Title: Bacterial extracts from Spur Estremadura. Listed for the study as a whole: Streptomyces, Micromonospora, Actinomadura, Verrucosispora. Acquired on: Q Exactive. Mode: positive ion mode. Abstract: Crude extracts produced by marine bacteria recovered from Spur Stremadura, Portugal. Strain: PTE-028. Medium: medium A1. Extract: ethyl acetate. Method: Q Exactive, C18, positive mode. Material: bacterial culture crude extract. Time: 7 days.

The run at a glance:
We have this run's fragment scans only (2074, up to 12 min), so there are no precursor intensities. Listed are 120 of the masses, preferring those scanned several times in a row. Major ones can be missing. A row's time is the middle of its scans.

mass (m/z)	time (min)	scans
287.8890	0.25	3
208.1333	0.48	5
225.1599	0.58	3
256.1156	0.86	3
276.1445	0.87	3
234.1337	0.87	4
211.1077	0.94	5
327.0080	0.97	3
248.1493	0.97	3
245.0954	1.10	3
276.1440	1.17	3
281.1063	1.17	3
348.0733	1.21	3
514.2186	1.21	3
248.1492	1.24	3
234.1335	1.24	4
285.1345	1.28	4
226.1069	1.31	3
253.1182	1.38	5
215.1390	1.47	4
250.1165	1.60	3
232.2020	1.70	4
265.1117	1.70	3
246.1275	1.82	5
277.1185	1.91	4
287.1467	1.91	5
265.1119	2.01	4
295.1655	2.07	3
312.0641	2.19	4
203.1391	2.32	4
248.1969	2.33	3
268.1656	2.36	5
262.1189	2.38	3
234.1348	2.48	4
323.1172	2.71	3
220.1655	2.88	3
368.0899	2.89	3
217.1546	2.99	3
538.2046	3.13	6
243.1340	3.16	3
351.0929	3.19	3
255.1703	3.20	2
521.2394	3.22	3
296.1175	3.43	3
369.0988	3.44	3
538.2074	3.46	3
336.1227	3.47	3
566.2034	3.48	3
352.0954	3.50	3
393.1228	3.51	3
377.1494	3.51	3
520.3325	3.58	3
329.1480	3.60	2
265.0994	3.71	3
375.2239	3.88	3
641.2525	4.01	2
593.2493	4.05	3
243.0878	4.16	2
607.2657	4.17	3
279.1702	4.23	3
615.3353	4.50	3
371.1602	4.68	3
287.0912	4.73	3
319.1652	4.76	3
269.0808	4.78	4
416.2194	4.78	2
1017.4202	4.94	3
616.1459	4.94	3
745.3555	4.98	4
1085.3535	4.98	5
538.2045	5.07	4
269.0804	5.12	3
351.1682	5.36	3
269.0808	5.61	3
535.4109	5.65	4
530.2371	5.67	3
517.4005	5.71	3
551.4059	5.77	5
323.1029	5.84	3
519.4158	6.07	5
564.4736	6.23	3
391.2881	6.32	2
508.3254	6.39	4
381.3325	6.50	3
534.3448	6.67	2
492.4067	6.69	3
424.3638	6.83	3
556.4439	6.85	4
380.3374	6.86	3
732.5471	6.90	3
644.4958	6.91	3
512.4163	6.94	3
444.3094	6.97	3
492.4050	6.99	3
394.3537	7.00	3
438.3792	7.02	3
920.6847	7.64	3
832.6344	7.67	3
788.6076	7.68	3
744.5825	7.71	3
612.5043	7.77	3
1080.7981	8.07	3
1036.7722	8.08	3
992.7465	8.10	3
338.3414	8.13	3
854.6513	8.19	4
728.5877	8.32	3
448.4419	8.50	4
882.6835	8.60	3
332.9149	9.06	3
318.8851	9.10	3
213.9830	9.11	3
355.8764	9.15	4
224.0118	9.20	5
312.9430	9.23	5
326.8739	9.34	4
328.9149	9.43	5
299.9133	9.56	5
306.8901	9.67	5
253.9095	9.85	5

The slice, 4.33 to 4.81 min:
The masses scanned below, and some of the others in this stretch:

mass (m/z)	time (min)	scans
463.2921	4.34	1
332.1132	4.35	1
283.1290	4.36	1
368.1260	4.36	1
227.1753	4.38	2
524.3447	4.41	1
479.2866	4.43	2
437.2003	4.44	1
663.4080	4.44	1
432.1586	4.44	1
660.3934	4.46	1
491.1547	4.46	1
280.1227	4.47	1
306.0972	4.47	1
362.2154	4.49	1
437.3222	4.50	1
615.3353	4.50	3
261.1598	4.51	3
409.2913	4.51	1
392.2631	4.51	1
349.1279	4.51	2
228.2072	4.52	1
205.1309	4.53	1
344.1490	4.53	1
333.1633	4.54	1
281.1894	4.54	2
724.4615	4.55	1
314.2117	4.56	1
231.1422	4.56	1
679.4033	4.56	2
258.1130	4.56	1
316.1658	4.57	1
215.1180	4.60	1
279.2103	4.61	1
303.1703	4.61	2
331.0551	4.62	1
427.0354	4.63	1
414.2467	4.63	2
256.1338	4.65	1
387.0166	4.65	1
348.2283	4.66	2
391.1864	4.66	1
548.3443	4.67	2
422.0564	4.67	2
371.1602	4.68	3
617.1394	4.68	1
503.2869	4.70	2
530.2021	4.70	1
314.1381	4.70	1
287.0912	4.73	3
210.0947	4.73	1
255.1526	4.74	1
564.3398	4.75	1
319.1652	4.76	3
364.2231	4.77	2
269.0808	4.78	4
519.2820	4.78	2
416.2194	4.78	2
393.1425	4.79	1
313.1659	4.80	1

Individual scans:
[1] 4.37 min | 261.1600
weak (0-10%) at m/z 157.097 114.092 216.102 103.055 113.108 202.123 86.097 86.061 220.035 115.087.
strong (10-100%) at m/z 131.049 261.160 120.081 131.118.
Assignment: Likely formula C15H20N2O2 ([M+H]+, ion C15H21N2O2+). Confidence 0.87. Likely class: Cinnamic acids and derivatives.
Assigned peaks: 86.061 C4H8NO+; 86.097 C5H12N+; 103.055 C8H7+; 113.108 C6H13N2+; 114.092 C6H12NO+; 120.081 C8H10N+; 131.049 C9H7O+; 131.118 C6H15N2O+; 157.097 C7H13N2O2+; 202.123 C13H16NO+; 216.102 C13H14NO2+; 261.160 precursor
Candidates for C15H20N2O2 [M+H]+, with the chance of each: CC(=O)NCCCCNC(=O)C=Cc1ccccc1 (in silico) 0.15; something else 0.85

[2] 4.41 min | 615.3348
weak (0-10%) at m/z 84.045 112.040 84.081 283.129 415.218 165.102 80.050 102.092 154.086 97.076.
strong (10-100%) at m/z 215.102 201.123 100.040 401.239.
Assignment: Level 3: related to the [M+H]+ ion of desmethylenylnocardamine, O=C1CCC(=O)N(O)CCCCCNC(=O)CCC(=O)N(O)CCCCNC(=O)CCC(=O)N(O)CCCCCN1, with +CO (+27.9949 Da). (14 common, 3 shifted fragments) That gives C27H46N6O10 ([M+H]+). The scaffold is a hypothesis.
Assigned peaks: 84.045 C4H6NO+; 84.081 C5H10N+; 100.040 C4H6NO2+; 102.092 C5H12NO+; 112.040 C5H6NO2+; 154.086 C8H12NO2+; 165.102 C9H13N2O+; 201.123 C9H17N2O3+; 215.102 C9H15N2O4+; 415.218 C18H31N4O7+

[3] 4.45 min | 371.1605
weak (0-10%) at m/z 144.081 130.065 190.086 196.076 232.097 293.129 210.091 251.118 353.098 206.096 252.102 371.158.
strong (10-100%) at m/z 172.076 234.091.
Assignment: Best ion formula, uncertain: C20H23N2O5+. Confidence 0.80.
Assigned peaks: 130.065 C9H8N+; 144.081 C10H10N+; 172.076 C11H10NO+; 190.086 C11H12NO2+; 196.076 C13H10NO+; 210.091 C14H12NO+; 232.097 C13H14NO3+; 234.091 C16H12NO+; 251.118 C16H15N2O+; 293.129 C18H17N2O2+; 371.158 precursor

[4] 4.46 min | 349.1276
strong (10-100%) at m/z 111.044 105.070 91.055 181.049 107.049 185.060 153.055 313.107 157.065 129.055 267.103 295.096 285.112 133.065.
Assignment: Best ion formula, uncertain: C18H21O7+. Confidence 0.57.
Assigned peaks: 91.055 C7H7+; 105.070 C8H9+; 107.049 C7H7O+; 111.044 C6H7O2+; 129.055 C6H9O3+; 133.065 C9H9O+; 153.055 C8H9O3+; 157.065 C11H9O+; 181.049 C9H9O4+; 185.060 C12H9O2+; 267.103 C17H15O3+; 285.112 C17H17O4+; 295.096 C18H15O4+; 313.107 C18H17O5+

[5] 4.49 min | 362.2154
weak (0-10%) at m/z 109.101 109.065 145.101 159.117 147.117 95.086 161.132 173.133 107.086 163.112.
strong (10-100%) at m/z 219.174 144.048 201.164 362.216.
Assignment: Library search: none. Ranked ion formulas (unconfirmed): C21H32NO2S+, score 0.78. Top candidate: [M+H]+ of C21H31NO2S. Assuming C21H32NO2S+: peaks explained: 219.174 C15H23O+, 201.164 C15H21+, 159.117 C12H15+, 145.101 C11H13+, 144.048 C6H10NOS+, 109.101 C8H13+, 109.065 C7H9O+.

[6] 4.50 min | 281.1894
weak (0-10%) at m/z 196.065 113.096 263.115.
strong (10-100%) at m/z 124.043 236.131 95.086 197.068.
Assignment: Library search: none. Ranked ion formulas (unconfirmed): C12H29N2O3S+, score 0.65. Top candidate: [M+H]+ of C12H28N2O3S. Assuming C12H29N2O3S+: peaks explained: 236.131 C10H22NO3S+, 124.043 C3H10NO2S+, 95.086 C7H11+. Mass differences fit C2H7N to 236.131.

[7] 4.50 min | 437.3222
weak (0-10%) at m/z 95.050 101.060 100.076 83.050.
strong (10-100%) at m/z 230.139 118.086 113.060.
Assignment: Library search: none. Ranked ion formulas (unconfirmed): C21H45N2O7+, score 0.32. Small ions: 118.086 C5H12NO2+, 113.060 C6H9O2+, 95.050 C6H7O+.

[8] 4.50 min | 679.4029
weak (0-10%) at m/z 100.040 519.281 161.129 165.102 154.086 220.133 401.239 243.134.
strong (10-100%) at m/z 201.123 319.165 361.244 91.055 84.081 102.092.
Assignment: Likely formula C33H54N6O9 ([M+H]+, ion C33H55N6O9+). Confidence 0.93. Likely class: Benzene and substituted derivatives.
Assigned peaks: 84.081 C5H10N+; 91.055 C7H7+; 100.040 C4H6NO2+; 102.092 C5H12NO+; 154.086 C8H12NO2+; 161.129 C7H17N2O2+; 165.102 C9H13N2O+; 201.123 C9H17N2O3+; 220.133 C13H18NO2+; 243.134 C11H19N2O4+; 361.244 C16H33N4O5+; 401.239 C18H33N4O6+; 519.281 C26H39N4O7+
Candidates for C33H54N6O9 [M+H]+, with the chance of each: CC(=O)N(O)CCCCCNC(=O)CCC(=O)N(O)CCCCCNC(=O)CCC(=O)N(O)CCCCCNC(=O)Cc1ccccc1 0.23; CC(=O)NCCCCCN(O)C(=O)CCC(=O)NCCCCCN(O)C(=O)CCC(=O)NCCCCCN(O)C(=O)Cc1ccccc1 (in silico) 0.03; something else 0.74

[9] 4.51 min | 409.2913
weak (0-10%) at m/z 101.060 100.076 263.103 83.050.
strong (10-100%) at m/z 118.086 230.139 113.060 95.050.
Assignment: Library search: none. No formula scored well. Small ions: 118.086 C5H12NO2+, 113.060 C6H9O2+, 95.050 C6H7O+.

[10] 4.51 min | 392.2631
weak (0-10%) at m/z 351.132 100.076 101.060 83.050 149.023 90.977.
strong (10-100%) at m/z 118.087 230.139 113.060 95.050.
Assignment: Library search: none. Ranked ion formulas (unconfirmed): C19H38NO7+, score 0.58. Assuming C19H38NO7+: fragment formulas: 230.139 C11H20NO4+, 113.060 C6H9O2+, 101.060 C5H9O2+, 95.050 C6H7O+.

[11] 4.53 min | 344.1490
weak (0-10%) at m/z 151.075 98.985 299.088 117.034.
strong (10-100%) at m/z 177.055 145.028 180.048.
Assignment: Tentative: n-feruloyl-3-methoxytyramine (C19H21NO5, [M+H]+), COc1cc(C=CC(O)=NCCc2ccc(O)c(OC)c2)ccc1O, or a close isomer. Belongs to Phenylpropanoids and polyketides > Cinnamic acids and derivatives.
Assigned peaks: 117.034 C8H5O+; 145.028 C9H5O2+; 151.075 C9H11O2+; 177.055 C10H9O3+

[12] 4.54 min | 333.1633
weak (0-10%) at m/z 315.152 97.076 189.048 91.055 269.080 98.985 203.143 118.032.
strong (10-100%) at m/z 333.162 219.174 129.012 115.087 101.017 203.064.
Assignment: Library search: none. Ranked ion formulas (unconfirmed): C18H25N2O2S+, score 0.65. Top candidate: [M+H]+ of C18H24N2O2S. Assuming C18H25N2O2S+: peaks explained: 315.152 C18H23N2OS+, 219.174 C15H23O+, 203.064 C11H11N2S+, 189.048 C10H9N2S+, 129.012 C4H5N2OS+, 115.087 C5H11N2O+, 101.017 C3H5N2S+, 97.076 C5H9N2+, 91.055 C7H7+. Mass differences fit H2O to 315.152.

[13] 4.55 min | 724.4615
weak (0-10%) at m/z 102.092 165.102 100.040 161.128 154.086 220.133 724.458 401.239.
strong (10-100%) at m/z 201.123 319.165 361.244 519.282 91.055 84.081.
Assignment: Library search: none. No formula scored well. Small ions: 102.092 C5H12NO+, 100.040 C4H6NO2+, 91.055 C7H7+, 84.081 C5H10N+. Often a marker: 91.055 (benzyl or tropylium); isomers are possible.

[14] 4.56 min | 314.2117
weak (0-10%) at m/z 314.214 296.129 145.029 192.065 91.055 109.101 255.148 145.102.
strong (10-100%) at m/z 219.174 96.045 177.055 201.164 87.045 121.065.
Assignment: Likely formula C20H27NO2 ([M+H]+, ion C20H28NO2+). Confidence 0.81.
Assigned peaks: 87.045 C4H7O2+; 91.055 C7H7+; 96.045 C5H6NO+; 109.101 C8H13+; 121.065 C8H9O+; 145.029 C9H5O2+; 145.102 C11H13+; 201.164 C15H21+; 219.174 C15H23O+; 314.214 precursor

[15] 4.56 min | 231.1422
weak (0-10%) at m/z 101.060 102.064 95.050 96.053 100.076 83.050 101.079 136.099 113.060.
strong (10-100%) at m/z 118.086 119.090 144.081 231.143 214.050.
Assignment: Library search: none. No formula scored well. Small ions: 118.086 C5H12NO2+, 101.060 C5H9O2+, 83.050 C5H7O+.

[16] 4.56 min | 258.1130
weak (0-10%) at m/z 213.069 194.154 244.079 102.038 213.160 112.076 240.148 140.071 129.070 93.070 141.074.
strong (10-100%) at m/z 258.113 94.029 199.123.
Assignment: Best ion formula, uncertain: C15H16NO3+. Confidence 0.61.
Assigned peaks: 94.029 C5H4NO+; 258.113 precursor

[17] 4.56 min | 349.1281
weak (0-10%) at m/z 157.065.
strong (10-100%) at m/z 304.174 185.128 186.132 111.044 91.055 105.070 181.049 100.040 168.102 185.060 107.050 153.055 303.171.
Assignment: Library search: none. No formula scored well. Small ions: 153.055 C8H9O3+, 111.044 C6H7O2+, 107.050 C7H7O+, 105.070 C8H9+, 100.040 C4H6NO2+, 91.055 C7H7+. Often a marker: 91.055 (benzyl or tropylium); isomers are possible.

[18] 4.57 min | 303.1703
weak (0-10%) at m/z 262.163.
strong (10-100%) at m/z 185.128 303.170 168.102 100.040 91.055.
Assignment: Likely formula C17H22N2O3 ([M+H]+, ion C17H23N2O3+). Confidence 0.86. Likely class: Benzene and substituted derivatives.
Assigned peaks: 91.055 C7H7+; 100.040 C4H6NO2+; 168.102 C9H14NO2+; 185.128 C9H17N2O2+; 303.170 precursor
Candidates for C17H22N2O3 [M+H]+, with the chance of each: O=C(Cc1ccccc1)NCCCCCN1C(=O)CCC1=O (in silico) 0.23; something else 0.77

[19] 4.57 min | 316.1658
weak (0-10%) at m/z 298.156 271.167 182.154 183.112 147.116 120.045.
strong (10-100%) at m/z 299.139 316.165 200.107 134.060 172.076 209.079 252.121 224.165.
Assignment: Likely formula C17H21N3O3 ([M+H]+, ion C17H22N3O3+). Confidence 0.74.
Assigned peaks: 134.060 C8H8NO+; 172.076 C11H10NO+; 183.112 C9H15N2O2+; 200.107 C13H14NO+; 209.079 C9H11N3O3+•; 298.156 C17H20N3O2+; 299.139 C17H19N2O3+; 316.165 precursor

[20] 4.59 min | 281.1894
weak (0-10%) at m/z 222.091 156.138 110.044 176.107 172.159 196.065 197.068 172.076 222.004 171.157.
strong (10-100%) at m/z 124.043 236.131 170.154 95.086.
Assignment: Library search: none. Ranked ion formulas (unconfirmed): C12H29N2O3S+, score 0.45. Mass differences fit C2H7N to 236.131. Small ions: 95.086 C7H11+.

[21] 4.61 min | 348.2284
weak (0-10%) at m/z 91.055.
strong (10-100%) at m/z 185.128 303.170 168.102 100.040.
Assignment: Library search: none. Ranked ion formulas (unconfirmed): C19H30N3O3+, score 0.82. Top candidate: [M+H]+ of C19H29N3O3. Assuming C19H30N3O3+: fragment formulas: 303.170 C17H23N2O3+, 185.128 C9H17N2O2+, 168.102 C9H14NO2+, 100.040 C4H6NO2+, 91.055 C7H7+. Mass differences fit C2H7N to 303.170.

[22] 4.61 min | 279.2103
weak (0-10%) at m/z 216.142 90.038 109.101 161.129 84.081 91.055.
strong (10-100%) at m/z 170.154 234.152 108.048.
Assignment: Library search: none. Ranked ion formulas (unconfirmed): C13H31N2O2S+, score 0.10. Mass differences fit C2H7N to 234.152.

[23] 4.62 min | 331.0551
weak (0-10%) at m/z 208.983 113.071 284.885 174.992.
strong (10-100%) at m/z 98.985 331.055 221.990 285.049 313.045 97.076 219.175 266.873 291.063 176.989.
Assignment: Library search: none. Ranked ion formulas (unconfirmed): C9H12N6O6P+, score 0.35. Mass differences fit H2O to 313.045, CH2O2 to 285.049. Small ions: 113.071 C5H9N2O+, 97.076 C5H9N2+.

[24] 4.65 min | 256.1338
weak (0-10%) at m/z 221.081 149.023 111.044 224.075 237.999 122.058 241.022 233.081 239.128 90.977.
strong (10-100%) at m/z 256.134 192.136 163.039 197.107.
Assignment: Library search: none. No formula scored well. Small ions: 111.044 C6H7O2+.

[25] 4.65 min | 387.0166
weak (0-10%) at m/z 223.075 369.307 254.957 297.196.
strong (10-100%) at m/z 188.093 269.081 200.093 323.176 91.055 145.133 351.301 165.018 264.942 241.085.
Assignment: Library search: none. No formula scored well. Small ions: 91.055 C7H7+. Often a marker: 91.055 (benzyl or tropylium); isomers are possible.

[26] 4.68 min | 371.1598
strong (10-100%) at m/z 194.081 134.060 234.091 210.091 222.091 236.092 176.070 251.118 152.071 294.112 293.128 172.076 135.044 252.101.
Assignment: Best ion formula, uncertain: C20H23N2O5+. Confidence 0.78.
Assigned peaks: 134.060 C8H8NO+; 135.044 C8H7O2+; 152.071 C8H10NO2+; 172.076 C11H10NO+; 176.070 C10H10NO2+; 194.081 C10H12NO3+; 210.091 C14H12NO+; 222.091 C15H12NO+; 234.091 C16H12NO+; 236.092 C12H14NO4+; 251.118 C16H15N2O+; 252.101 C16H14NO2+; 293.128 C18H17N2O2+; 294.112 C18H16NO3+

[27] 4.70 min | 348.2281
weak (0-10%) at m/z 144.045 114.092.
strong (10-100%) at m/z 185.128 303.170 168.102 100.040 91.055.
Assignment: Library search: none. Ranked ion formulas (unconfirmed): C19H30N3O3+, score 0.84. Top candidate: [M+H]+ of C19H29N3O3. Assuming C19H30N3O3+: assigned product ions: 303.170 C17H23N2O3+, 185.128 C9H17N2O2+, 168.102 C9H14NO2+, 100.040 C4H6NO2+, 91.055 C7H7+. Mass differences fit C2H7N to 303.170.

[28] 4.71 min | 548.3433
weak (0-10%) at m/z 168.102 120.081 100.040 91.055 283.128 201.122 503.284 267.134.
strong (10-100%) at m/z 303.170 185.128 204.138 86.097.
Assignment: Likely formula C28H45N5O6 ([M+H]+, ion C28H46N5O6+). Confidence 0.75.
Assigned peaks: 86.097 C5H12N+; 120.081 C8H10N+; 168.102 C9H14NO2+; 185.128 C9H17N2O2+; 204.138 C13H18NO+; 303.170 C17H23N2O3+

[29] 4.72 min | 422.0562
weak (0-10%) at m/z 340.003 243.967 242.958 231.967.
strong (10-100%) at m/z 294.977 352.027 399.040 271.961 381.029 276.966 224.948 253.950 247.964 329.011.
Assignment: Likely inorganic or metal-containing ion. Confidence 0.80.

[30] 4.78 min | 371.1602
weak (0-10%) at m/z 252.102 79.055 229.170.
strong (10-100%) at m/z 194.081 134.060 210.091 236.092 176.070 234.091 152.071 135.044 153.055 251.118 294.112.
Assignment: Best ion formula, uncertain: C20H23N2O5+. Confidence 0.78.
Assigned peaks: 79.055 C6H7+; 134.060 C8H8NO+; 135.044 C8H7O2+; 152.071 C8H10NO2+; 153.055 C8H9O3+; 176.070 C10H10NO2+; 194.081 C10H12NO3+; 210.091 C14H12NO+; 234.091 C16H12NO+; 236.092 C12H14NO4+; 251.118 C16H15N2O+; 252.102 C16H14NO2+; 294.112 C18H16NO3+

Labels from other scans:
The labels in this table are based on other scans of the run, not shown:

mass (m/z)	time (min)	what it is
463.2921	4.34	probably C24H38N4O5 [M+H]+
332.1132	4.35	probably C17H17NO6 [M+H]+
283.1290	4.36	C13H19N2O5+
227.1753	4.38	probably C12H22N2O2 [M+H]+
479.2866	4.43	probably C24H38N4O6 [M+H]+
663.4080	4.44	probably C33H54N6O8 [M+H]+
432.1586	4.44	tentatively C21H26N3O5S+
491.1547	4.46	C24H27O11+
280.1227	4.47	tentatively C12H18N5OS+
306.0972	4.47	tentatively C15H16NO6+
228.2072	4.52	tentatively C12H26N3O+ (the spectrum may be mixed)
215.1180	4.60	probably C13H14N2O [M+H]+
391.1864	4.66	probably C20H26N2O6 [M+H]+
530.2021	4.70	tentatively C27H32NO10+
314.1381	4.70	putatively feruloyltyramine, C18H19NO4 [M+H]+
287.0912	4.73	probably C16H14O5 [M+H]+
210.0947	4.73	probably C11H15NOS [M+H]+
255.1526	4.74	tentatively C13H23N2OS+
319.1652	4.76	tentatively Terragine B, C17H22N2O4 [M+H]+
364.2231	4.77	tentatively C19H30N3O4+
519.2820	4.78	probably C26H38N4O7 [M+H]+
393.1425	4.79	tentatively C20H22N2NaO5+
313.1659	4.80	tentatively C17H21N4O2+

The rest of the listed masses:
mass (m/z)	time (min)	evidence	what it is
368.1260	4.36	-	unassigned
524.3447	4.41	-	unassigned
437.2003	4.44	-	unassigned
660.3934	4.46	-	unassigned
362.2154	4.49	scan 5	unassigned
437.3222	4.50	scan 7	unassigned
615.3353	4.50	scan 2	probably C27H46N6O10 [M+H]+
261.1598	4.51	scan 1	probably C15H20N2O2 [M+H]+
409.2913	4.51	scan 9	unassigned
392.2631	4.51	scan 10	unassigned
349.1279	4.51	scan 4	tentatively C18H21O7+
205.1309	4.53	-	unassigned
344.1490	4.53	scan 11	tentatively n-feruloyl-3-methoxytyramine or an isomer, C19H21NO5 [M+H]+
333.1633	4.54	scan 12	unassigned
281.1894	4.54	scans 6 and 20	unassigned
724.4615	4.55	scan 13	unassigned
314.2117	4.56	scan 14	probably C20H27NO2 [M+H]+
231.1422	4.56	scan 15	unassigned
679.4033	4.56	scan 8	probably C33H54N6O9 [M+H]+
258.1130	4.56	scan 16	tentatively C15H16NO3+
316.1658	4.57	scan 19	probably C17H21N3O3 [M+H]+
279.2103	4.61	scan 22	unassigned
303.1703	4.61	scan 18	probably C17H22N2O3 [M+H]+
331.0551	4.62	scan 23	unassigned
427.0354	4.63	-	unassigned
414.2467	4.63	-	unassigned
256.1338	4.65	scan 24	unassigned
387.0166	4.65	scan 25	unassigned
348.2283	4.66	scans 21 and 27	unassigned
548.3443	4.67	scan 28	probably C28H45N5O6 [M+H]+
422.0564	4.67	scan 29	probably an inorganic or metal-containing ion
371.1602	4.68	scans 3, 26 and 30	tentatively C20H23N2O5+
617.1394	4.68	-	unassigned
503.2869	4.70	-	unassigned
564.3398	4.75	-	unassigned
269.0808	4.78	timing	probably [M+H-H2O]+ of the molecule that gives 287.0912 (C16H14O5)
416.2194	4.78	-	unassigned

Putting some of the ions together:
- At 4.73 min, 2 masses probably come from one molecule, C16H14O5: 287.0912 [M+H]+ and 269.0808 [M+H-H2O]+.